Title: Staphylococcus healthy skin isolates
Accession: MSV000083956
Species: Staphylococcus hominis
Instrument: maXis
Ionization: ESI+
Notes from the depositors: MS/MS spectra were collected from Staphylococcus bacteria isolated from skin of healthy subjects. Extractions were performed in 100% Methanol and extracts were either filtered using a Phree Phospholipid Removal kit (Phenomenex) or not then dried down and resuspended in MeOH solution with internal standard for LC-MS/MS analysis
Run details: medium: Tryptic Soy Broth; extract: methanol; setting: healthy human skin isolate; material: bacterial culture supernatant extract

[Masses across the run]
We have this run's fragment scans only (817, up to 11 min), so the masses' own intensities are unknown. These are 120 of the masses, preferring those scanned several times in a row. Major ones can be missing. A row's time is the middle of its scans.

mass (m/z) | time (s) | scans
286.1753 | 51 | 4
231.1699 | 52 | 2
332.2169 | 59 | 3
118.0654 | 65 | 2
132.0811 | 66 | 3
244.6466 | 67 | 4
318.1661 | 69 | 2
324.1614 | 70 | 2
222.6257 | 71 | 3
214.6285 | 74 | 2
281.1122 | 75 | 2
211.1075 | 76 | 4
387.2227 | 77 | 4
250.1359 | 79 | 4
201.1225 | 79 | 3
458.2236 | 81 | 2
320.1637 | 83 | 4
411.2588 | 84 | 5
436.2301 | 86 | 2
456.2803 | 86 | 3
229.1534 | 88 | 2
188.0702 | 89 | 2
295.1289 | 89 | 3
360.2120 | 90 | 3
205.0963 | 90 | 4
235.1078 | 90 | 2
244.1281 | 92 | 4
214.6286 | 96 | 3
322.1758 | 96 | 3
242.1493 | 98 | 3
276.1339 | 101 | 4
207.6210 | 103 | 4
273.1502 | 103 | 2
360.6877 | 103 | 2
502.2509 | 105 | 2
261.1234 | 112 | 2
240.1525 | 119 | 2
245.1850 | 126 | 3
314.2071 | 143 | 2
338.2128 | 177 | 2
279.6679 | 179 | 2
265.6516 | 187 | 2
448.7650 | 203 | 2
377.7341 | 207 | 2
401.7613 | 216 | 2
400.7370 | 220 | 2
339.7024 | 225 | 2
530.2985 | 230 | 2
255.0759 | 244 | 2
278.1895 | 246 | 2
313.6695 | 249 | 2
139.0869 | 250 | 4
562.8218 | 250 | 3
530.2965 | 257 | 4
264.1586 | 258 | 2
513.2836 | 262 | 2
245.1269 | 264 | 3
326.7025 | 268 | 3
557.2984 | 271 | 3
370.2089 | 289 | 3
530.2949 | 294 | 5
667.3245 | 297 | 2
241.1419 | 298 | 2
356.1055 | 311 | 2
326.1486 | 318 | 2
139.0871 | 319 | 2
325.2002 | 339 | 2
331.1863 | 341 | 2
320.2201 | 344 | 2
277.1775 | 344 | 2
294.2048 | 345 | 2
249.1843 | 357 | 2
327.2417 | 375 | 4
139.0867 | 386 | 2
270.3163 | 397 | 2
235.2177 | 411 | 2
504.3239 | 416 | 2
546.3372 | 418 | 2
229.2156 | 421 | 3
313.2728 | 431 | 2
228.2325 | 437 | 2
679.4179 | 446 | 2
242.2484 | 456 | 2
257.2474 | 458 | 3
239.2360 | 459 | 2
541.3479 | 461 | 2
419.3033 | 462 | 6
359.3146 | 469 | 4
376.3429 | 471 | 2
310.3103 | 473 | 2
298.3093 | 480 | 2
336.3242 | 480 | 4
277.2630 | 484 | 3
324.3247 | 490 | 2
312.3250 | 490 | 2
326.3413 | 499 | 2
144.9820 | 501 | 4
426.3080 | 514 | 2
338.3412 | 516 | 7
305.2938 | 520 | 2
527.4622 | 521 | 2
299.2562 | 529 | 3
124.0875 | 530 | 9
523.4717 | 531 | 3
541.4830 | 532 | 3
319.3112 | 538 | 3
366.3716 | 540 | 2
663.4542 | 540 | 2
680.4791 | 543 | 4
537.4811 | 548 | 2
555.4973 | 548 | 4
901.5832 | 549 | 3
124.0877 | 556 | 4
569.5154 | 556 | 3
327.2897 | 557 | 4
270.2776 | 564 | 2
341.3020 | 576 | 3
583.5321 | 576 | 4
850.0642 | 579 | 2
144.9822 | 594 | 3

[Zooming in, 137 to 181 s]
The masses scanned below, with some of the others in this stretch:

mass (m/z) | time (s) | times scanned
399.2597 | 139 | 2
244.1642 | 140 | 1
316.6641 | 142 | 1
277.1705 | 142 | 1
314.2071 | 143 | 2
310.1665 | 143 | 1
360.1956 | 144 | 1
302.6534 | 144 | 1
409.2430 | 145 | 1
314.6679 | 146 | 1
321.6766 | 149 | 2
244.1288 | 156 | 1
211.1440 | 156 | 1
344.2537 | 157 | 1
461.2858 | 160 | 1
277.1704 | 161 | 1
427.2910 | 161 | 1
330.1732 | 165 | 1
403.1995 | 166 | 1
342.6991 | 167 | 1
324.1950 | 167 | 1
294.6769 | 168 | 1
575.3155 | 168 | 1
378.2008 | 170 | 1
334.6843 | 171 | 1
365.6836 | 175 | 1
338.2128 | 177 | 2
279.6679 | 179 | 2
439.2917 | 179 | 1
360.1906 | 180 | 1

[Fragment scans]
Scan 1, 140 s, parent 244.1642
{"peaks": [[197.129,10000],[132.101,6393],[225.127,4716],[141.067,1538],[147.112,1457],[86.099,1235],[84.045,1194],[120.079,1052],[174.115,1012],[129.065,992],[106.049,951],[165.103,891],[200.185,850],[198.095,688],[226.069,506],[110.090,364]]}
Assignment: Fragments with one fitting formula: 106.049 C3H8NO3+, 84.045 C4H6NO+.

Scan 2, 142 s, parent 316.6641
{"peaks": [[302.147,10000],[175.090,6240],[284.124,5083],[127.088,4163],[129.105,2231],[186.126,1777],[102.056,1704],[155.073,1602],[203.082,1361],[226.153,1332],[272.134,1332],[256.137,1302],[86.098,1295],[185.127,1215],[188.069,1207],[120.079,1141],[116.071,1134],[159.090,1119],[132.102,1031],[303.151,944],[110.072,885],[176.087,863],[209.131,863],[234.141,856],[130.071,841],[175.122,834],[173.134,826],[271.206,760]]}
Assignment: Fragments with one fitting formula: 116.071 C5H10NO2+, 102.056 C4H8NO2+, 86.098 C5H12N+.

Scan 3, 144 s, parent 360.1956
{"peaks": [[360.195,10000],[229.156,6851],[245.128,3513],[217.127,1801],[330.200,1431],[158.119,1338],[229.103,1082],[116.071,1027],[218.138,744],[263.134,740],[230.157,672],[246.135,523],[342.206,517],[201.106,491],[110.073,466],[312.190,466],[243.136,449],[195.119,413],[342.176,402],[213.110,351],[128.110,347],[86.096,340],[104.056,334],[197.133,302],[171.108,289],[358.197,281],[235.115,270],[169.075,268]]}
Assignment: Ion formula probably C16H30N3O4S+.
Candidates for C16H29N3O4S [M+H]+, with the chance of each: Met-Pro-Ile, CCC(C)C(NC(=O)C1CCCN1C(=O)C(N)CCSC)C(=O)O, p=0.38; Met-Pro-Leu, CSCCC(N)C(=O)N1CCCC1C(=O)NC(CC(C)C)C(=O)O, p=0.05; none of these, p=0.57
Fragment ions: 86.096: C5H12N+; 116.071: C5H10NO2+; 195.119: C12H19S+; 201.106: C9H17N2OS+; 217.127: C11H21O2S+; 218.138: C10H20NO4+; 229.103: C15H17S+; 229.156: C11H21N2O3+; 245.128: C14H17N2O2+; 312.190: C15H26N3O4+ (loss of CH4S); 360.195: precursor

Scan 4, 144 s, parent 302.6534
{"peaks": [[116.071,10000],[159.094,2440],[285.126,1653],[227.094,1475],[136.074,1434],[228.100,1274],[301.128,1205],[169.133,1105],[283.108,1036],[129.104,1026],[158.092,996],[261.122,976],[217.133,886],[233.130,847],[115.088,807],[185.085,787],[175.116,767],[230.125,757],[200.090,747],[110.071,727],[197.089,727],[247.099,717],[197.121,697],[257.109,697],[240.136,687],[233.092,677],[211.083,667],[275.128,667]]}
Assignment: Unassigned.

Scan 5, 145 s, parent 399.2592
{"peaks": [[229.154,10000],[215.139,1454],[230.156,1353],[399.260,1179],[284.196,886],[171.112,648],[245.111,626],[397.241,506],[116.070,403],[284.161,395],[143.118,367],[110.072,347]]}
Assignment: C19H35N4O5+; most likely C19H34N4O5 as [M+H]+. No structure assigned.
Candidates for C19H34N4O5 [M+H]+, with the chance of each: CCC(C)C(NC(=O)C1CCCN1C(=O)C(NC(=O)C(C)N)C(C)C)C(=O)O, p=0.18; none of these, p=0.82
Fragment ions: 116.070: C5H10NO2+; 171.112: C8H15N2O2+; 215.139: C10H19N2O3+; 229.154: C11H21N2O3+; 245.111: C10H17N2O5+; 284.196: C14H26N3O3+; 399.260: precursor

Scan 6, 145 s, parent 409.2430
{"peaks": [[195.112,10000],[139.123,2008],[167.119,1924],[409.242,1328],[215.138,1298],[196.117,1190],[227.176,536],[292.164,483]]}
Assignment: C20H33N4O5+; most likely C20H32N4O5 as [M+H]+. No structure assigned.
Candidates for C20H32N4O5 [M+H]+, with the chance of each: CC(C)C(NC(=O)C1CCCN1C(=O)C1CCCN1C(=O)C1CCCN1)C(=O)O (in silico), p=0.07; CC(C)C(NC(=O)C1CCCN1C(=O)C1CCCN1)C(=O)N1CCCC1C(=O)O (in silico), p=0.05; none of these, p=0.88
Fragment ions: 139.123: C8H15N2+; 167.119: C9H15N2O+; 195.112: C10H15N2O2+; 215.138: C10H19N2O3+; 227.176: C12H23N2O2+; 292.164: C15H22N3O3+; 409.242: precursor

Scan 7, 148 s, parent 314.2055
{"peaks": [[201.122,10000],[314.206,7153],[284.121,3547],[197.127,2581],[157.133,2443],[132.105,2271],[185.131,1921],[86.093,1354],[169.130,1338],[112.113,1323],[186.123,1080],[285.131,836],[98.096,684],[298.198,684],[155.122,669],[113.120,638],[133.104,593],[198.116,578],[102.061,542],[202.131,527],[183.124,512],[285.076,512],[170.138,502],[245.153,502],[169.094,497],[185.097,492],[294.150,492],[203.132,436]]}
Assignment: The ion is C15H28N3O4+. Class: Carboxylic acids and derivatives. A better scan would help confirm this.
Fragment ions: 98.096: C6H12N+; 112.113: C7H14N+; 157.133: C8H17N2O+; 185.097: C13H13O+; 185.131: C14H17+; 186.123: C8H16N3O2+; 197.127: C10H17N2O2+; 201.122: C9H17N2O3+; 314.206: precursor

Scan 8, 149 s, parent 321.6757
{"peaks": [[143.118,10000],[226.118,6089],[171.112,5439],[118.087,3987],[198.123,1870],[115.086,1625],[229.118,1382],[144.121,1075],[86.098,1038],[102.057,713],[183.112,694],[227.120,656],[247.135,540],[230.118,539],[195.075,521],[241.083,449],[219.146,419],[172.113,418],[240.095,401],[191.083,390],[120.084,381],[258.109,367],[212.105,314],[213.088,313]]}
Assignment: Fragments with one fitting formula: 118.087 C5H12NO2+, 115.086 C5H11N2O+.

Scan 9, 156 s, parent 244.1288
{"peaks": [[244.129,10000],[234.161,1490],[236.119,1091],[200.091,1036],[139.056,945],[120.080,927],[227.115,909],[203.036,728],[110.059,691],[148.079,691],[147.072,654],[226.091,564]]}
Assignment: Ion formula probably C10H18N3O4+. A better scan would help confirm this.

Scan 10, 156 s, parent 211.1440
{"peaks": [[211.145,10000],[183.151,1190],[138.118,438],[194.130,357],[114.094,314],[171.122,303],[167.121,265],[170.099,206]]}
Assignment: Ion formula probably C11H19N2O2+.

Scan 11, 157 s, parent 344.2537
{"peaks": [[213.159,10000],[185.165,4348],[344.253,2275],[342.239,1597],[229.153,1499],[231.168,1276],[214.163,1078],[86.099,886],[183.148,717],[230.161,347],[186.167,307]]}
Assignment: Tentatively Ile-Val-Leu, CCC(C)C(N)C(=O)NC(C(=O)NC(CC(C)C)C(=O)O)C(C)C or a related isomer (C17H33N3O4, [M+H]+).
Fragment ions: 183.148: C10H19N2O+; 185.165: C10H21N2O+; 213.159: C11H21N2O2+; 229.153: C11H21N2O3+; 231.168: C11H23N2O3+; 344.253: precursor

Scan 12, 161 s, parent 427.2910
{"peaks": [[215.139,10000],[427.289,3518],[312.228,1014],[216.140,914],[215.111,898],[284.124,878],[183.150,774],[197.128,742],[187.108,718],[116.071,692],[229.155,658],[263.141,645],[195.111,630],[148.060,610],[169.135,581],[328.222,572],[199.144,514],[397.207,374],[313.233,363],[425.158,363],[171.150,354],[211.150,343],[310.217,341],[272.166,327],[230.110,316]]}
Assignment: C21H39N4O5+; most likely C21H38N4O5 as [M+H]+. No structure assigned.
Fragment ions: 116.071: C5H10NO2+; 148.060: C5H10NO4+; 169.135: C9H17N2O+; 183.150: C10H19N2O+; 187.108: C8H15N2O3+; 197.128: C10H17N2O2+; 199.144: C10H19N2O2+; 215.111: C8H15N4O3+; 215.139: C10H19N2O3+; 229.155: C11H21N2O3+; 284.124: C12H18N3O5+; 312.228: C16H30N3O3+; 328.222: C16H30N3O4+ (loss of C5H9NO); 427.289: precursor

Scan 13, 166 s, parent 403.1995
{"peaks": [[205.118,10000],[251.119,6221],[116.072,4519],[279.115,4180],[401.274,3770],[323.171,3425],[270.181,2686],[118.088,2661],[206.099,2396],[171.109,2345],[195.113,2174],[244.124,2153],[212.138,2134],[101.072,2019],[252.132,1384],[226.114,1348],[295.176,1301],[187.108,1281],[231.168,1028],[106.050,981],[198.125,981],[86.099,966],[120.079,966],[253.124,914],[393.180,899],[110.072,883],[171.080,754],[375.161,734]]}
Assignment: Fragments with one fitting formula: 118.088 C5H12NO2+, 116.072 C5H10NO2+, 101.072 C4H9N2O+.

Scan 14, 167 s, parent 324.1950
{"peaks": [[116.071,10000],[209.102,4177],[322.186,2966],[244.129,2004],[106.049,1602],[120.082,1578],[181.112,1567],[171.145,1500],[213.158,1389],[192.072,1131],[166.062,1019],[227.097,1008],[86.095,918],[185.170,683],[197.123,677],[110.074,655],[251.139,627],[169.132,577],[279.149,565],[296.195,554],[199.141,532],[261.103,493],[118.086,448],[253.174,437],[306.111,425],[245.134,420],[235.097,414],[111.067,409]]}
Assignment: Fragments with one fitting formula: 116.071 C5H10NO2+, 106.049 C3H8NO3+, 86.095 C5H12N+.

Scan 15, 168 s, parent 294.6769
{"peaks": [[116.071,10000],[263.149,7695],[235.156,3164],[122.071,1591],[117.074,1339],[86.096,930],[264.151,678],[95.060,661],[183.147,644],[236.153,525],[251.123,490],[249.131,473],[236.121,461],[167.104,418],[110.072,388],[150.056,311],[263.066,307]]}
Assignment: Fragments with one fitting formula: 86.096 C5H12N+.

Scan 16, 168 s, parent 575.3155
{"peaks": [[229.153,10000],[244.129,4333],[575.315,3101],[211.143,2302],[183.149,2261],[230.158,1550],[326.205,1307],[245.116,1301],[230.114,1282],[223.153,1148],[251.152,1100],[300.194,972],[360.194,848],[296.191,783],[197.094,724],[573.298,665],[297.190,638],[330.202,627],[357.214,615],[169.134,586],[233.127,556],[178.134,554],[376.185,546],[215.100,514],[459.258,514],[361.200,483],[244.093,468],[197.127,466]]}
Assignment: C26H44N6NaO7+; most likely C26H44N6O7 as [M+Na]+. No structure assigned. Another ion of the same compound would help confirm this.
Fragment ions: 169.134: C9H17N2O+; 178.134: C10H16N3+; 575.315: precursor

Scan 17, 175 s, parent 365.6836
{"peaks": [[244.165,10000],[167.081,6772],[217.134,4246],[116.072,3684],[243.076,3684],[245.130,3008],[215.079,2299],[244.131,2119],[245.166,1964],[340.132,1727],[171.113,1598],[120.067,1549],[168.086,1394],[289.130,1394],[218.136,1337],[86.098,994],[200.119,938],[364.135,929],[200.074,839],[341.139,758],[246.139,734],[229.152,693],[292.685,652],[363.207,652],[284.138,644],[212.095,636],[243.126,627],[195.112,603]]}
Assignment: Fragments with one fitting formula: 116.072 C5H10NO2+, 86.098 C5H12N+.

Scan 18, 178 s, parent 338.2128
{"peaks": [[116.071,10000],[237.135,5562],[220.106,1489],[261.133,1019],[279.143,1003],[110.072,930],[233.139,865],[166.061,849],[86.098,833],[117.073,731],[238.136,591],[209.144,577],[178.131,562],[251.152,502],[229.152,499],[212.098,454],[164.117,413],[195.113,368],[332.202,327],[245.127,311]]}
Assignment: Fragments with one fitting formula: 116.071 C5H10NO2+, 86.098 C5H12N+.

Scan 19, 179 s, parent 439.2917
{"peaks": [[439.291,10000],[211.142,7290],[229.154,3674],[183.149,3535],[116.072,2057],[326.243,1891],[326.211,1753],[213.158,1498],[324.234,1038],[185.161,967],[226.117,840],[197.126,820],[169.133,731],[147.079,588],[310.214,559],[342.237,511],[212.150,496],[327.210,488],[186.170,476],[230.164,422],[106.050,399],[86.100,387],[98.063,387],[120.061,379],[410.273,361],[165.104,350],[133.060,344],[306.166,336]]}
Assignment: C22H39N4O5+; most likely C22H38N4O5 as [M+H]+. No structure assigned. Class: Polypeptides.
Candidates for C22H38N4O5 [M+H]+, with the chance of each: CCC(C)C(N)C(=O)N1CCCC1C(=O)NC(CC(C)C)C(=O)N1CCCC1C(=O)O (in silico), p=0.07; CC(C)CC(N)C(=O)N1CCCC1C(=O)NC(CC(C)C)C(=O)N1CCCC1C(=O)O (in silico), p=0.06; CCC(C)C(NC(=O)C1CCCN1C(=O)C(N)CC(C)C)C(=O)N1CCCC1C(=O)O (in silico), p=0.04; none of these, p=0.83
Fragment ions: 106.050: C3H8NO3+; 116.072: C5H10NO2+; 133.060: C4H9N2O3+; 165.104: C9H13N2O+; 169.133: C9H17N2O+; 183.149: C10H19N2O+; 211.142: C11H19N2O2+; 213.158: C11H21N2O2+; 226.117: C10H16N3O3+; 229.154: C11H21N2O3+; 230.164: C14H20N3+; 326.211: C21H28NO2+; 326.243: C17H32N3O3+; 342.237: C17H32N3O4+ (loss of C5H7NO); 439.291: precursor

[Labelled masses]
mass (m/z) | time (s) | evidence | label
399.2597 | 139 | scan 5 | probably C19H34N4O5 [M+H]+
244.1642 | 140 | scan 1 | unassigned
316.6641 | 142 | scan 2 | unassigned
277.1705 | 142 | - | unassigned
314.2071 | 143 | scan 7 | probably C15H28N3O4+
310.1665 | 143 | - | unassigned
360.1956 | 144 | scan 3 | tentatively C16H30N3O4S+
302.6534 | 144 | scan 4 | unassigned
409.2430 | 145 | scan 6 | probably C20H32N4O5 [M+H]+
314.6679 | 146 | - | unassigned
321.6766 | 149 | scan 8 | unassigned
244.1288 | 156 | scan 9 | tentatively C10H18N3O4+
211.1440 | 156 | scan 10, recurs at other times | tentatively C11H19N2O2+ (perhaps background, or a peak's tail)
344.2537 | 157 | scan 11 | tentatively Ile-Val-Leu or an isomer, C17H33N3O4 [M+H]+
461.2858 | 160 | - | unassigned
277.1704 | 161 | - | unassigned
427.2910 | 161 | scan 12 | probably C21H38N4O5 [M+H]+
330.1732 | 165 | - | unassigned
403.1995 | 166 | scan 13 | unassigned
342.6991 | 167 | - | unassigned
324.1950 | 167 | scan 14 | unassigned
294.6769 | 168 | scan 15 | unassigned
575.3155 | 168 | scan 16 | probably C26H44N6O7 [M+Na]+
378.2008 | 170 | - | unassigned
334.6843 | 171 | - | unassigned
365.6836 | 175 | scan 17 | unassigned
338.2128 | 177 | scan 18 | unassigned
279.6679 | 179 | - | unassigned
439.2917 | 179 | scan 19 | probably C22H38N4O5 [M+H]+
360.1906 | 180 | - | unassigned